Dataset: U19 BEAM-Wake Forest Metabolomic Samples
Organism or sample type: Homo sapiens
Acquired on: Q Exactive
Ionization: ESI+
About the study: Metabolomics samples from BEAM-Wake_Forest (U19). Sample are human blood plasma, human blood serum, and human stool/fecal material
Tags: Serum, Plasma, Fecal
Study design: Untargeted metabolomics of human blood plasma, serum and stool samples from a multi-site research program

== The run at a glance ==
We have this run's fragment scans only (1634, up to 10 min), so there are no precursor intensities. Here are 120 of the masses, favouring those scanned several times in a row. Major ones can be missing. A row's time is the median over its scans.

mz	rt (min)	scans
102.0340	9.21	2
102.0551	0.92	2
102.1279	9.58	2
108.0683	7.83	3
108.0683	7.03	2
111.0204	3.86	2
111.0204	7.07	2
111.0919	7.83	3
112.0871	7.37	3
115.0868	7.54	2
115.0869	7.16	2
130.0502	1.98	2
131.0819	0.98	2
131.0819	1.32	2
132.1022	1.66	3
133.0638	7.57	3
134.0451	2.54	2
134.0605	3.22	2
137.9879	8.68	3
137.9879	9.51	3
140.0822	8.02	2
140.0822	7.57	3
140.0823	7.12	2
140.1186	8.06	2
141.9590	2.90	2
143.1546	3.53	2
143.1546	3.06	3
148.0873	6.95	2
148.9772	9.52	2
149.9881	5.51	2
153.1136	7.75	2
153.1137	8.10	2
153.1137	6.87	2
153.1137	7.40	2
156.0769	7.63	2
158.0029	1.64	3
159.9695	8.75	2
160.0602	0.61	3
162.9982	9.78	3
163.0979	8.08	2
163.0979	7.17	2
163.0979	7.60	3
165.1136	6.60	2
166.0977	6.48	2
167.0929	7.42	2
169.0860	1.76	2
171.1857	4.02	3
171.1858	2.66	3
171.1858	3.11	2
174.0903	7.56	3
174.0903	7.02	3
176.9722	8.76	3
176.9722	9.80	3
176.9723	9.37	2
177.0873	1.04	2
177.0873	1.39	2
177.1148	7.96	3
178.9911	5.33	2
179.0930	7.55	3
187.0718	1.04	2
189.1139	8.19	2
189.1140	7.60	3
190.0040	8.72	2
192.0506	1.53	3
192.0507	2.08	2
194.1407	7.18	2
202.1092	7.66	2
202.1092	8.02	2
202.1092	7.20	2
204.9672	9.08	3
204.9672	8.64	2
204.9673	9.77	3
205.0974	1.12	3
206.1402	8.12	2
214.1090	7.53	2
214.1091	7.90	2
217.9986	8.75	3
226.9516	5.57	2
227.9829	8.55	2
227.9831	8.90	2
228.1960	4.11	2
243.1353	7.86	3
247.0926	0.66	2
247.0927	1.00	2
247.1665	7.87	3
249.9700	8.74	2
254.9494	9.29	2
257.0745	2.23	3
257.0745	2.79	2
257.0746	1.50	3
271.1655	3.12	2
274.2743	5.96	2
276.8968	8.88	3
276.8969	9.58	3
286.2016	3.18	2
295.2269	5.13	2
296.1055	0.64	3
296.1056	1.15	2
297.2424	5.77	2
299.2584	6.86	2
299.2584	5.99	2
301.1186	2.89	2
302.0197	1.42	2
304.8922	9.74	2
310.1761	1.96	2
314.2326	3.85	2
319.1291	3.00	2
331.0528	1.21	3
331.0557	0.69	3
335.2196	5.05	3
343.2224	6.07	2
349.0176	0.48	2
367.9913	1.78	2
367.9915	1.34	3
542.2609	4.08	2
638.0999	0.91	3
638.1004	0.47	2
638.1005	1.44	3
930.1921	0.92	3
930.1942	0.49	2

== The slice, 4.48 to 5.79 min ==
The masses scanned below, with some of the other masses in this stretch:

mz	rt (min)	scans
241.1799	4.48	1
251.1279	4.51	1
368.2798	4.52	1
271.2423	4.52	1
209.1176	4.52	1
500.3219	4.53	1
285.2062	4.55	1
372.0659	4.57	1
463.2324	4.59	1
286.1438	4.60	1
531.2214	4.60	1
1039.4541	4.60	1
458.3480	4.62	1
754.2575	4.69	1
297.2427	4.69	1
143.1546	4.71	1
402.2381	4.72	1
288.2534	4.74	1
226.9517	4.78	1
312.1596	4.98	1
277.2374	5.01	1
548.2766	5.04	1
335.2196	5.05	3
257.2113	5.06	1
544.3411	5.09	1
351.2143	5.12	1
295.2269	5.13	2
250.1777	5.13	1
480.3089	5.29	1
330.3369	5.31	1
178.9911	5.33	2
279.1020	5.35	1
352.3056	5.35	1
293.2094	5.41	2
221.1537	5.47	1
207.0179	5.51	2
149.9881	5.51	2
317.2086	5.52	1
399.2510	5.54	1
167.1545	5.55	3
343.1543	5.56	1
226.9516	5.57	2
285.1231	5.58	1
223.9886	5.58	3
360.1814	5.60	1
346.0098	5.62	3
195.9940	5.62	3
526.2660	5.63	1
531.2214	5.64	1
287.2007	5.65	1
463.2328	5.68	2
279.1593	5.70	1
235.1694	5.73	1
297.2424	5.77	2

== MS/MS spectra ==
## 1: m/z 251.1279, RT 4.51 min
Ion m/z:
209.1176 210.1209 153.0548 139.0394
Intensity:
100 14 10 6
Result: Composition C14H19O4+; not identified further.
Possible structures (probability):
CCCCCc1oc(CCC(=O)O)c(C(=O)O)c1C as [M+H-H2O]+: 0.12
(7-methoxy-2,2-dimethyl-3,4-dihydrochromen-6-yl) acetate, COc1cc2c(cc1OC(C)=O)CCC(C)(C)O2 as [M+H]+: 0.10
other: 0.78
Fragment ions:
209.1176 C12H17O3+ (loss of C2H2O)
153.0548 C8H9O3+ (loss of C6H10O)
139.0394 C7H7O3+ (loss of C7H12O)

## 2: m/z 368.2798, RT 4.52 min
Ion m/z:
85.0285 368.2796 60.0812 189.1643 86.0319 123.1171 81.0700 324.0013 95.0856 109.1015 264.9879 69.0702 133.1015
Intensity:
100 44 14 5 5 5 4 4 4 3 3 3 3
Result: Level 3: CAR 14:2 | C21H37NO4 | [M+H]+.
Fragment ions:
368.2796 C21H38NO4+ precursor
189.1643 C14H21+ (loss of C7H17NO4)
123.1171 C9H15+
85.0285 C4H5O2+
81.0700 C6H9+
60.0812 C3H10N+

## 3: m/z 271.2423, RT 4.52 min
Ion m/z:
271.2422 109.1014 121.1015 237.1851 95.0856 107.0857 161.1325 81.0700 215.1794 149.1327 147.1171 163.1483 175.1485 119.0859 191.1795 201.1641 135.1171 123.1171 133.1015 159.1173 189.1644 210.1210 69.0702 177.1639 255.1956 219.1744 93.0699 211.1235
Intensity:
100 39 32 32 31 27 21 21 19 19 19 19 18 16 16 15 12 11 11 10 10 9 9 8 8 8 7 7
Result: Composition C20H31+; not identified further.
Fragment ions:
271.2422 C20H31+ precursor
215.1794 C16H23+ (loss of C4H8)
201.1641 C15H21+ (loss of C5H10)
191.1795 C14H23+ (loss of C6H8)
189.1644 C14H21+ (loss of C6H10)
177.1639 C13H21+ (loss of C7H10)
175.1485 C13H19+ (loss of C7H12)
163.1483 C12H19+ (loss of C8H12)
161.1325 C12H17+ (loss of C8H14)
159.1173 C12H15+ (loss of C8H16)
149.1327 C11H17+ (loss of C9H14)
147.1171 C11H15+ (loss of C9H16)
135.1171 C10H15+ (loss of C10H16)
133.1015 C10H13+ (loss of C10H18)
123.1171 C9H15+ (loss of C11H16)
121.1015 C9H13+ (loss of C11H18)
119.0859 C9H11+ (loss of C11H20)
109.1014 C8H13+ (loss of C12H18)
107.0857 C8H11+ (loss of C12H20)
95.0856 C7H11+ (loss of C13H20)
93.0699 C7H9+ (loss of C13H22)
81.0700 C6H9+ (loss of C14H22)
69.0702 C5H9+

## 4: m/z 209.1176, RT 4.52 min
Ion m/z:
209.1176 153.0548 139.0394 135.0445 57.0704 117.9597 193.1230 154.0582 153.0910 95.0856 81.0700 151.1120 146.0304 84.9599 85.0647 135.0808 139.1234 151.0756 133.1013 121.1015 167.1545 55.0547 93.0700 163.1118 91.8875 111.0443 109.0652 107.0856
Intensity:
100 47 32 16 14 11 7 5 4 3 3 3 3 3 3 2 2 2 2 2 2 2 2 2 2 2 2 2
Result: Composition C12H17O3+; not identified further.
Fragment ions:
209.1176 C12H17O3+ precursor
163.1118 C11H15O+ (loss of CH2O2)
153.0910 C9H13O2+ (loss of C3H4O)
153.0548 C8H9O3+ (loss of C4H8)
151.1120 C10H15O+ (loss of C2H2O2)
151.0756 C9H11O2+ (loss of C3H6O)
139.0394 C7H7O3+ (loss of C5H10)
135.0808 C9H11O+ (loss of C3H6O2)
135.0445 C8H7O2+ (loss of C4H10O)
133.1013 C10H13+ (loss of C2H4O3)
121.1015 C9H13+ (loss of C3H4O3)
111.0443 C6H7O2+ (loss of C6H10O)
95.0856 C7H11+ (loss of C5H6O3)
93.0700 C7H9+ (loss of C5H8O3)
85.0647 C5H9O+ (loss of C7H8O2)
81.0700 C6H9+ (loss of C6H8O3)
57.0704 C4H9+ (loss of C8H8O3)
55.0547 C4H7+ (loss of C8H10O3)

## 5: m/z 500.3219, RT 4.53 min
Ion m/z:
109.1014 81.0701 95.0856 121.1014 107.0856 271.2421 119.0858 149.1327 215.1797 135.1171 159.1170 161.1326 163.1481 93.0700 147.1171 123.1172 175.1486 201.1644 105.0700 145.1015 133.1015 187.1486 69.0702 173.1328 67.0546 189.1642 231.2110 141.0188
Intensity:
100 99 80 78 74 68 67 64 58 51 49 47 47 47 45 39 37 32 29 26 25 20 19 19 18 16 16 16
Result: C26H46NO8+; most likely C26H42O8 as [M+NH4]+. No structure assigned.
Fragment ions:
271.2421 C20H31+
231.2110 C17H27+
215.1797 C16H23+
201.1644 C15H21+
189.1642 C14H21+
187.1486 C14H19+
175.1486 C13H19+
173.1328 C13H17+
163.1481 C12H19+
161.1326 C12H17+
159.1170 C12H15+
149.1327 C11H17+
147.1171 C11H15+
145.1015 C11H13+
141.0188 C6H5O4+
135.1171 C10H15+
133.1015 C10H13+
123.1172 C9H15+
121.1014 C9H13+
119.0858 C9H11+
109.1014 C8H13+
107.0856 C8H11+
105.0700 C8H9+
95.0856 C7H11+
93.0700 C7H9+
81.0701 C6H9+
69.0702 C5H9+
67.0546 C5H7+

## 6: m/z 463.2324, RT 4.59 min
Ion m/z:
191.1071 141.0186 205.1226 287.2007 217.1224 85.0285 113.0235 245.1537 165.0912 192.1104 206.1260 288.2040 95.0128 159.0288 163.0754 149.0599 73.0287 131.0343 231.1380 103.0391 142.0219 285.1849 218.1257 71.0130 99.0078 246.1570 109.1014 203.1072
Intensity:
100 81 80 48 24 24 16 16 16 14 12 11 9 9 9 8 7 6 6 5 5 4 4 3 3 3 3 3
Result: Composition C25H35O8+; not identified further.
Fragment ions:
287.2007 C19H27O2+ (loss of C6H8O6)
285.1849 C19H25O2+ (loss of C6H10O6)
245.1537 C16H21O2+
231.1380 C15H19O2+
217.1224 C14H17O2+
205.1226 C13H17O2+
191.1071 C12H15O2+
165.0912 C10H13O2+
163.0754 C10H11O2+
159.0288 C6H7O5+
149.0599 C9H9O2+
141.0186 C6H5O4+
131.0343 C5H7O4+
113.0235 C5H5O3+
103.0391 C4H7O3+
95.0128 C5H3O2+
85.0285 C4H5O2+
73.0287 C3H5O2+

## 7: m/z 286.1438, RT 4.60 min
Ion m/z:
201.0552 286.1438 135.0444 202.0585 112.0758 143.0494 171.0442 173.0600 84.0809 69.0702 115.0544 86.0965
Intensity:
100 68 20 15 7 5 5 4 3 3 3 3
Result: Piperine, C17H19NO3, [M+H]+, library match (level 2). SMILES O=C(C=CC=Cc1ccc2c(c1)OCO2)N1CCCCC1. (Alkaloids and derivatives).
Fragment ions:
286.1438 C17H20NO3+ precursor
201.0552 C12H9O3+ (loss of C5H11N)
173.0600 C11H9O2+ (loss of C6H11NO)
171.0442 C11H7O2+ (loss of C6H13NO)
143.0494 C10H7O+ (loss of C7H13NO2)
135.0444 C8H7O2+ (loss of C9H13NO)
115.0544 C9H7+ (loss of C8H13NO3)
112.0758 C6H10NO+ (loss of C11H10O2)
86.0965 C5H12N+
84.0809 C5H10N+ tetrahydropyridinium (piperidine type)
69.0702 C5H9+

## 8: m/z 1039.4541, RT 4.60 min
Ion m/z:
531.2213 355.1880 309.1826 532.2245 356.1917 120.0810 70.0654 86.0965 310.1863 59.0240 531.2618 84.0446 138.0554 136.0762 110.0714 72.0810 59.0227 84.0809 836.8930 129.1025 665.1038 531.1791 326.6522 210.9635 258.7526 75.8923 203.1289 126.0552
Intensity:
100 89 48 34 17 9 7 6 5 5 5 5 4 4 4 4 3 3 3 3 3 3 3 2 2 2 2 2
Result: Best ion formula, uncertain: C52H72NaO20+. Another ion of the same compound would help confirm this. Some main peaks are unassigned, so the spectrum may be mixed.

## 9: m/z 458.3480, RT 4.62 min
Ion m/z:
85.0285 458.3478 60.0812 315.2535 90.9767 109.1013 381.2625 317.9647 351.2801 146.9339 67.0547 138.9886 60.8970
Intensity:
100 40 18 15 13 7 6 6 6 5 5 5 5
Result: [M+H]+ of CAR 18:1;O2, C25H47NO6 (rule-based lipid annotation). Only the carbons, unsaturation and extra oxygens of the chain are known.
Fragment ions:
458.3478 C25H48NO6+ precursor
315.2535 C18H35O4+ (loss of C7H13NO2)
109.1013 C8H13+
85.0285 C4H5O2+
67.0547 C5H7+
60.0812 C3H10N+

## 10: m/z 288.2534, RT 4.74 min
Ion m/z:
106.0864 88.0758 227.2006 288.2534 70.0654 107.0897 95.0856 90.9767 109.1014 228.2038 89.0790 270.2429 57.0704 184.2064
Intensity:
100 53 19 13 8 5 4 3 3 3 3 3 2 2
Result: C16H33NO3, seen as [M+H]+. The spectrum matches Lauryl diethanolamide, C(O)CN(CCO)C(=O)CCCCCCCCCCC (MSI level 2). Chain isomers are possible. Compound class: Fatty Acyls.
Fragment ions:
288.2534 C16H34NO3+ precursor
270.2429 C16H32NO2+ (loss of H2O)
227.2006 C14H27O2+ (loss of C2H7NO)
109.1014 C8H13+
106.0864 C4H12NO2+ (loss of C12H22O)
95.0856 C7H11+
88.0758 C4H10NO+
70.0654 C4H8N+
57.0704 C4H9+

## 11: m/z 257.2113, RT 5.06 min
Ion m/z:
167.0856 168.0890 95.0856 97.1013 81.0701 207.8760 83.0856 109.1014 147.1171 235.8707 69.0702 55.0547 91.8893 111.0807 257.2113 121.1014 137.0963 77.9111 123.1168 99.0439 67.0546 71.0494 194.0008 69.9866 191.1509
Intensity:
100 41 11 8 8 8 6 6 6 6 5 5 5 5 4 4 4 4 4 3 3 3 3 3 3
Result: Best ion formula, uncertain: C15H29O3+. Some main peaks are unassigned, so the spectrum may be mixed.

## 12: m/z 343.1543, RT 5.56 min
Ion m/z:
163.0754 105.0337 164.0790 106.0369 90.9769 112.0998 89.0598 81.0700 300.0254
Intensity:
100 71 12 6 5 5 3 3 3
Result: Tentatively Di(propylene glycol) dibenzoate, CC(COCC(C)OC(=O)c1ccccc1)OC(=O)c1ccccc1 (C20H22O5, [M+H]+). Class: Benzene and substituted derivatives.
Possible structures for C20H22O5 [M+H]+ (probability):
Di(propylene glycol) dibenzoate, CC(COCC(C)OC(=O)c1ccccc1)OC(=O)c1ccccc1: 0.60
2-(2-benzoyloxypropoxy)propyl benzoate, CC(COC(=O)c1ccccc1)OCC(C)OC(=O)c1ccccc1: 0.11
3-(3-benzoyloxypropoxy)propyl benzoate, O=C(OCCCOCCCOC(=O)c1ccccc1)c1ccccc1: 0.10
2-(1-benzoyloxypropan-2-yloxy)propyl benzoate, CC(COC(=O)c1ccccc1)OC(C)COC(=O)c1ccccc1: 0.09
other: 0.10
Fragment ions:
163.0754 C10H11O2+ (loss of C10H12O3)
105.0337 C7H5O+

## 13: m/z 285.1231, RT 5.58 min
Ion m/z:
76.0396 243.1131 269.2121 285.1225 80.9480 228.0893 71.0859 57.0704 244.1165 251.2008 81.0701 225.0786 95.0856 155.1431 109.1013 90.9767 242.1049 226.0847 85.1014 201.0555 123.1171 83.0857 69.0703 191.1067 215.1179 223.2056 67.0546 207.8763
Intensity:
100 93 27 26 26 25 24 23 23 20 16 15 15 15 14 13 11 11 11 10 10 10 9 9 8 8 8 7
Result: Neutral losses: C2H2O to 243.1131. Ranked ion formulas (unconfirmed): C16H17N2O3+, score 0.57. Top candidate: [M+H]+ of C16H16N2O3. If C16H17N2O3+: assigned ions: 243.1131 C14H15N2O2+, 215.1179 C13H15N2O+, 201.0555 C12H9O3+, 191.1067 C12H15O2+, 109.1013 C8H13+, 95.0856 C7H11+, 83.0857 C6H11+, 81.0701 C6H9+, 76.0396 C2H6NO2+, 71.0859 C5H11+, 69.0703 C5H9+, 67.0546 C5H7+, 57.0704 C4H9+. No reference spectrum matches.

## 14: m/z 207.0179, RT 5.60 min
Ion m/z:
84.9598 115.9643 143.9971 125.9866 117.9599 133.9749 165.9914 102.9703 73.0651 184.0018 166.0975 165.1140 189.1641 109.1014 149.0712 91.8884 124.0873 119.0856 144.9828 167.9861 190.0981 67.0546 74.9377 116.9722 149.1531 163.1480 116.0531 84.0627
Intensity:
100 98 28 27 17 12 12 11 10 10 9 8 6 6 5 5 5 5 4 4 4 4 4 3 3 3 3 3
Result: Reads as inorganic or metal-containing ion.

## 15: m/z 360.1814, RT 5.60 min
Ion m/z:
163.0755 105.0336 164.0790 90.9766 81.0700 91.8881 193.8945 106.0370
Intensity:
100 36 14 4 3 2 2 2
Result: Elutes with scan 12, and the two masses fit one molecule, C20H22O5, as [M+H]+ there and [M+NH4]+ here. So this ion is probably C20H26NO5+.
Fragment ions:
163.0755 C10H11O2+ (loss of C10H15NO3)
105.0336 C7H5O+

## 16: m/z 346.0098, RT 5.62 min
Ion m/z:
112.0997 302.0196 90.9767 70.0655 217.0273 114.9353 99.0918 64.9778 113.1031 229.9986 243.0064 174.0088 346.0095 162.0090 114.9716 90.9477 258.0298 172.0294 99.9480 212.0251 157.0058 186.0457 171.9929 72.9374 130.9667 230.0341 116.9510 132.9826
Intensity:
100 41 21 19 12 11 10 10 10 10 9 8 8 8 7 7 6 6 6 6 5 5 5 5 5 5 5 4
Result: Likely iron adduct ion: FeC10H14N2O8+.

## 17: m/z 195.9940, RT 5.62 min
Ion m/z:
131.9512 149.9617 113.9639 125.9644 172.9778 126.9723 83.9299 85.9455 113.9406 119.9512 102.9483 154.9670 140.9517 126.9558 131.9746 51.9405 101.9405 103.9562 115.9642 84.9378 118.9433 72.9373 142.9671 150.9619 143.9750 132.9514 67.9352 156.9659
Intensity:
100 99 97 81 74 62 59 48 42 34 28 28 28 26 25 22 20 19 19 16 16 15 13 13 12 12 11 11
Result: Reads as inorganic or metal-containing ion.

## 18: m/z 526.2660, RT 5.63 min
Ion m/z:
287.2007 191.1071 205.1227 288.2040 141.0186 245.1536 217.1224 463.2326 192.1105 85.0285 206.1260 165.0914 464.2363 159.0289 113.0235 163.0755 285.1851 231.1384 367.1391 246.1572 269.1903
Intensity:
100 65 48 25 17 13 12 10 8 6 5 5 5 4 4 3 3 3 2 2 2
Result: C26H40NO10+; most likely C26H36O10 as [M+NH4]+. No structure assigned. Class: Prenol lipids.
Fragment ions:
463.2326 C25H35O8+ (loss of CH5NO2)
287.2007 C19H27O2+
245.1536 C16H21O2+
217.1224 C14H17O2+
205.1227 C13H17O2+
191.1071 C12H15O2+
165.0914 C10H13O2+
159.0289 C6H7O5+
141.0186 C6H5O4+
85.0285 C4H5O2+

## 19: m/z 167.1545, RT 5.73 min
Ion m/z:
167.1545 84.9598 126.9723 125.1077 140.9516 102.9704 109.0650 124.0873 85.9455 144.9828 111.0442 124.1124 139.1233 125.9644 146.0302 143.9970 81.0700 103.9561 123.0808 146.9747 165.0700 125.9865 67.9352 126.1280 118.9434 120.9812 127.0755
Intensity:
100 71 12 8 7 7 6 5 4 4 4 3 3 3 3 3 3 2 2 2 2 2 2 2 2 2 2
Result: Best ion formula, uncertain: C10H19N2+. This spectrum alone may not be enough to confirm it.

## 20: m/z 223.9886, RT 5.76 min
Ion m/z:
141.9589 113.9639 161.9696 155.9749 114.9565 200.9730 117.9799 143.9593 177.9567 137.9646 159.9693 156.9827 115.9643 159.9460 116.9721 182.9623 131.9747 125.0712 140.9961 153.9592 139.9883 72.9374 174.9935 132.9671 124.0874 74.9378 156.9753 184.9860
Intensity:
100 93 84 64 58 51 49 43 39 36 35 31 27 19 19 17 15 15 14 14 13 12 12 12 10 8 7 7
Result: Reads as inorganic or metal-containing ion.

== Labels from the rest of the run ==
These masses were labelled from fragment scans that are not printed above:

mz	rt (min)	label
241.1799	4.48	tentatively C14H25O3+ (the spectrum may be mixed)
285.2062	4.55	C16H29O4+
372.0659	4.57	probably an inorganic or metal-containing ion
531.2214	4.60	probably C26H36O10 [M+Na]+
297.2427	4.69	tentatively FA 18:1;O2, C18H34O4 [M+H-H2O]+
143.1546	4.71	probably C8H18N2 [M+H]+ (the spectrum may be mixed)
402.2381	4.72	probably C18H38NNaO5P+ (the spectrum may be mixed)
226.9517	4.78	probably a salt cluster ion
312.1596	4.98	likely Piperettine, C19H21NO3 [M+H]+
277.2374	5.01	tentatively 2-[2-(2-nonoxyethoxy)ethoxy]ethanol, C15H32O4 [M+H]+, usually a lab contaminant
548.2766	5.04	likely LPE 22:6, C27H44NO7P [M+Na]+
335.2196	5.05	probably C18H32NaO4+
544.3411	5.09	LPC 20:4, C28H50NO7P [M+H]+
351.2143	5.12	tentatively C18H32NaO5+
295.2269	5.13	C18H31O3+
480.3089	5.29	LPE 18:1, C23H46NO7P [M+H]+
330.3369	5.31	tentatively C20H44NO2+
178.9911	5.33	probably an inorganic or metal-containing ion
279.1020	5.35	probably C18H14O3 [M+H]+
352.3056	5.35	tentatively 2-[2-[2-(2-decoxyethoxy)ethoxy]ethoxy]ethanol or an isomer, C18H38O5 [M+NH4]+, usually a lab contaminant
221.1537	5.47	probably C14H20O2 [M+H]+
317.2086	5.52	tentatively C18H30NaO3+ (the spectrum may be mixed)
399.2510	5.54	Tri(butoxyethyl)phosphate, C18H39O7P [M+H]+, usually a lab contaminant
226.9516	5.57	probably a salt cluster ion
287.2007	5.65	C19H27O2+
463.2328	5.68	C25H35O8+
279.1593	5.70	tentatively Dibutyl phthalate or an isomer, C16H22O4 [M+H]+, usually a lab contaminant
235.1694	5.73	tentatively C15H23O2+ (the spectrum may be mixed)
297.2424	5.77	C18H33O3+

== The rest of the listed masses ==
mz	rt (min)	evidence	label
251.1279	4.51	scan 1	C14H19O4+
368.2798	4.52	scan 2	CAR 14:2, C21H37NO4 [M+H]+
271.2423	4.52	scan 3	C20H31+
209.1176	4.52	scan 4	C12H17O3+
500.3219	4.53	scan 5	probably C26H42O8 [M+NH4]+
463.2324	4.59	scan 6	C25H35O8+
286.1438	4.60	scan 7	putatively Piperine, C17H19NO3 [M+H]+
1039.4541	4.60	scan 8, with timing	probably [2M+Na]+ of the molecule that gives 531.2214 (C26H36O10)
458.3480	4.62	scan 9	CAR 18:1;O2, C25H47NO6 [M+H]+
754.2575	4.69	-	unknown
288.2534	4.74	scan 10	putatively Lauryl diethanolamide or an isomer, C16H33NO3 [M+H]+, usually a lab contaminant
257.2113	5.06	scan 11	tentatively C15H29O3+ (the spectrum may be mixed)
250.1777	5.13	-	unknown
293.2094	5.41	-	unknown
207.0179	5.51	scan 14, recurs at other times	probably an inorganic or metal-containing ion (perhaps background, or a peak's tail)
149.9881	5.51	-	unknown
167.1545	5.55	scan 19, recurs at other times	tentatively C10H19N2+ (perhaps background, or a peak's tail)
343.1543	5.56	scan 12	tentatively Di(propylene glycol) dibenzoate, C20H22O5 [M+H]+, usually a lab contaminant
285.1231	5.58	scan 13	unknown
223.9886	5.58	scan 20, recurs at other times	probably an inorganic or metal-containing ion (perhaps background, or a peak's tail)
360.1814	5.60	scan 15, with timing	probably [M+NH4]+ of the molecule that gives 343.1543 (tentatively Di(propylene glycol) dibenzoate), usually a lab contaminant
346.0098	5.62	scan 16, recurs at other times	probably an iron adduct ion (perhaps background, or a peak's tail)
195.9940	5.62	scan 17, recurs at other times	probably an inorganic or metal-containing ion (perhaps background, or a peak's tail)
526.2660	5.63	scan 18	probably C26H36O10 [M+NH4]+
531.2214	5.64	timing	probably [M+Na]+ of the molecule that gives 526.2660 (C26H36O10)

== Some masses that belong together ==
- At 4.60 min, 2 masses probably come from one molecule, C26H36O10: 531.2214 [M+Na]+ and 1039.4541 [2M+Na]+.
- At 5.56 min, 2 masses probably come from one molecule, tentatively Di(propylene glycol) dibenzoate (C20H22O5), usually a lab contaminant: 343.1543 [M+H]+ and 360.1814 [M+NH4]+.
- At 5.63 min, 2 masses probably come from one molecule, C26H36O10: 526.2660 [M+NH4]+ and 531.2214 [M+Na]+.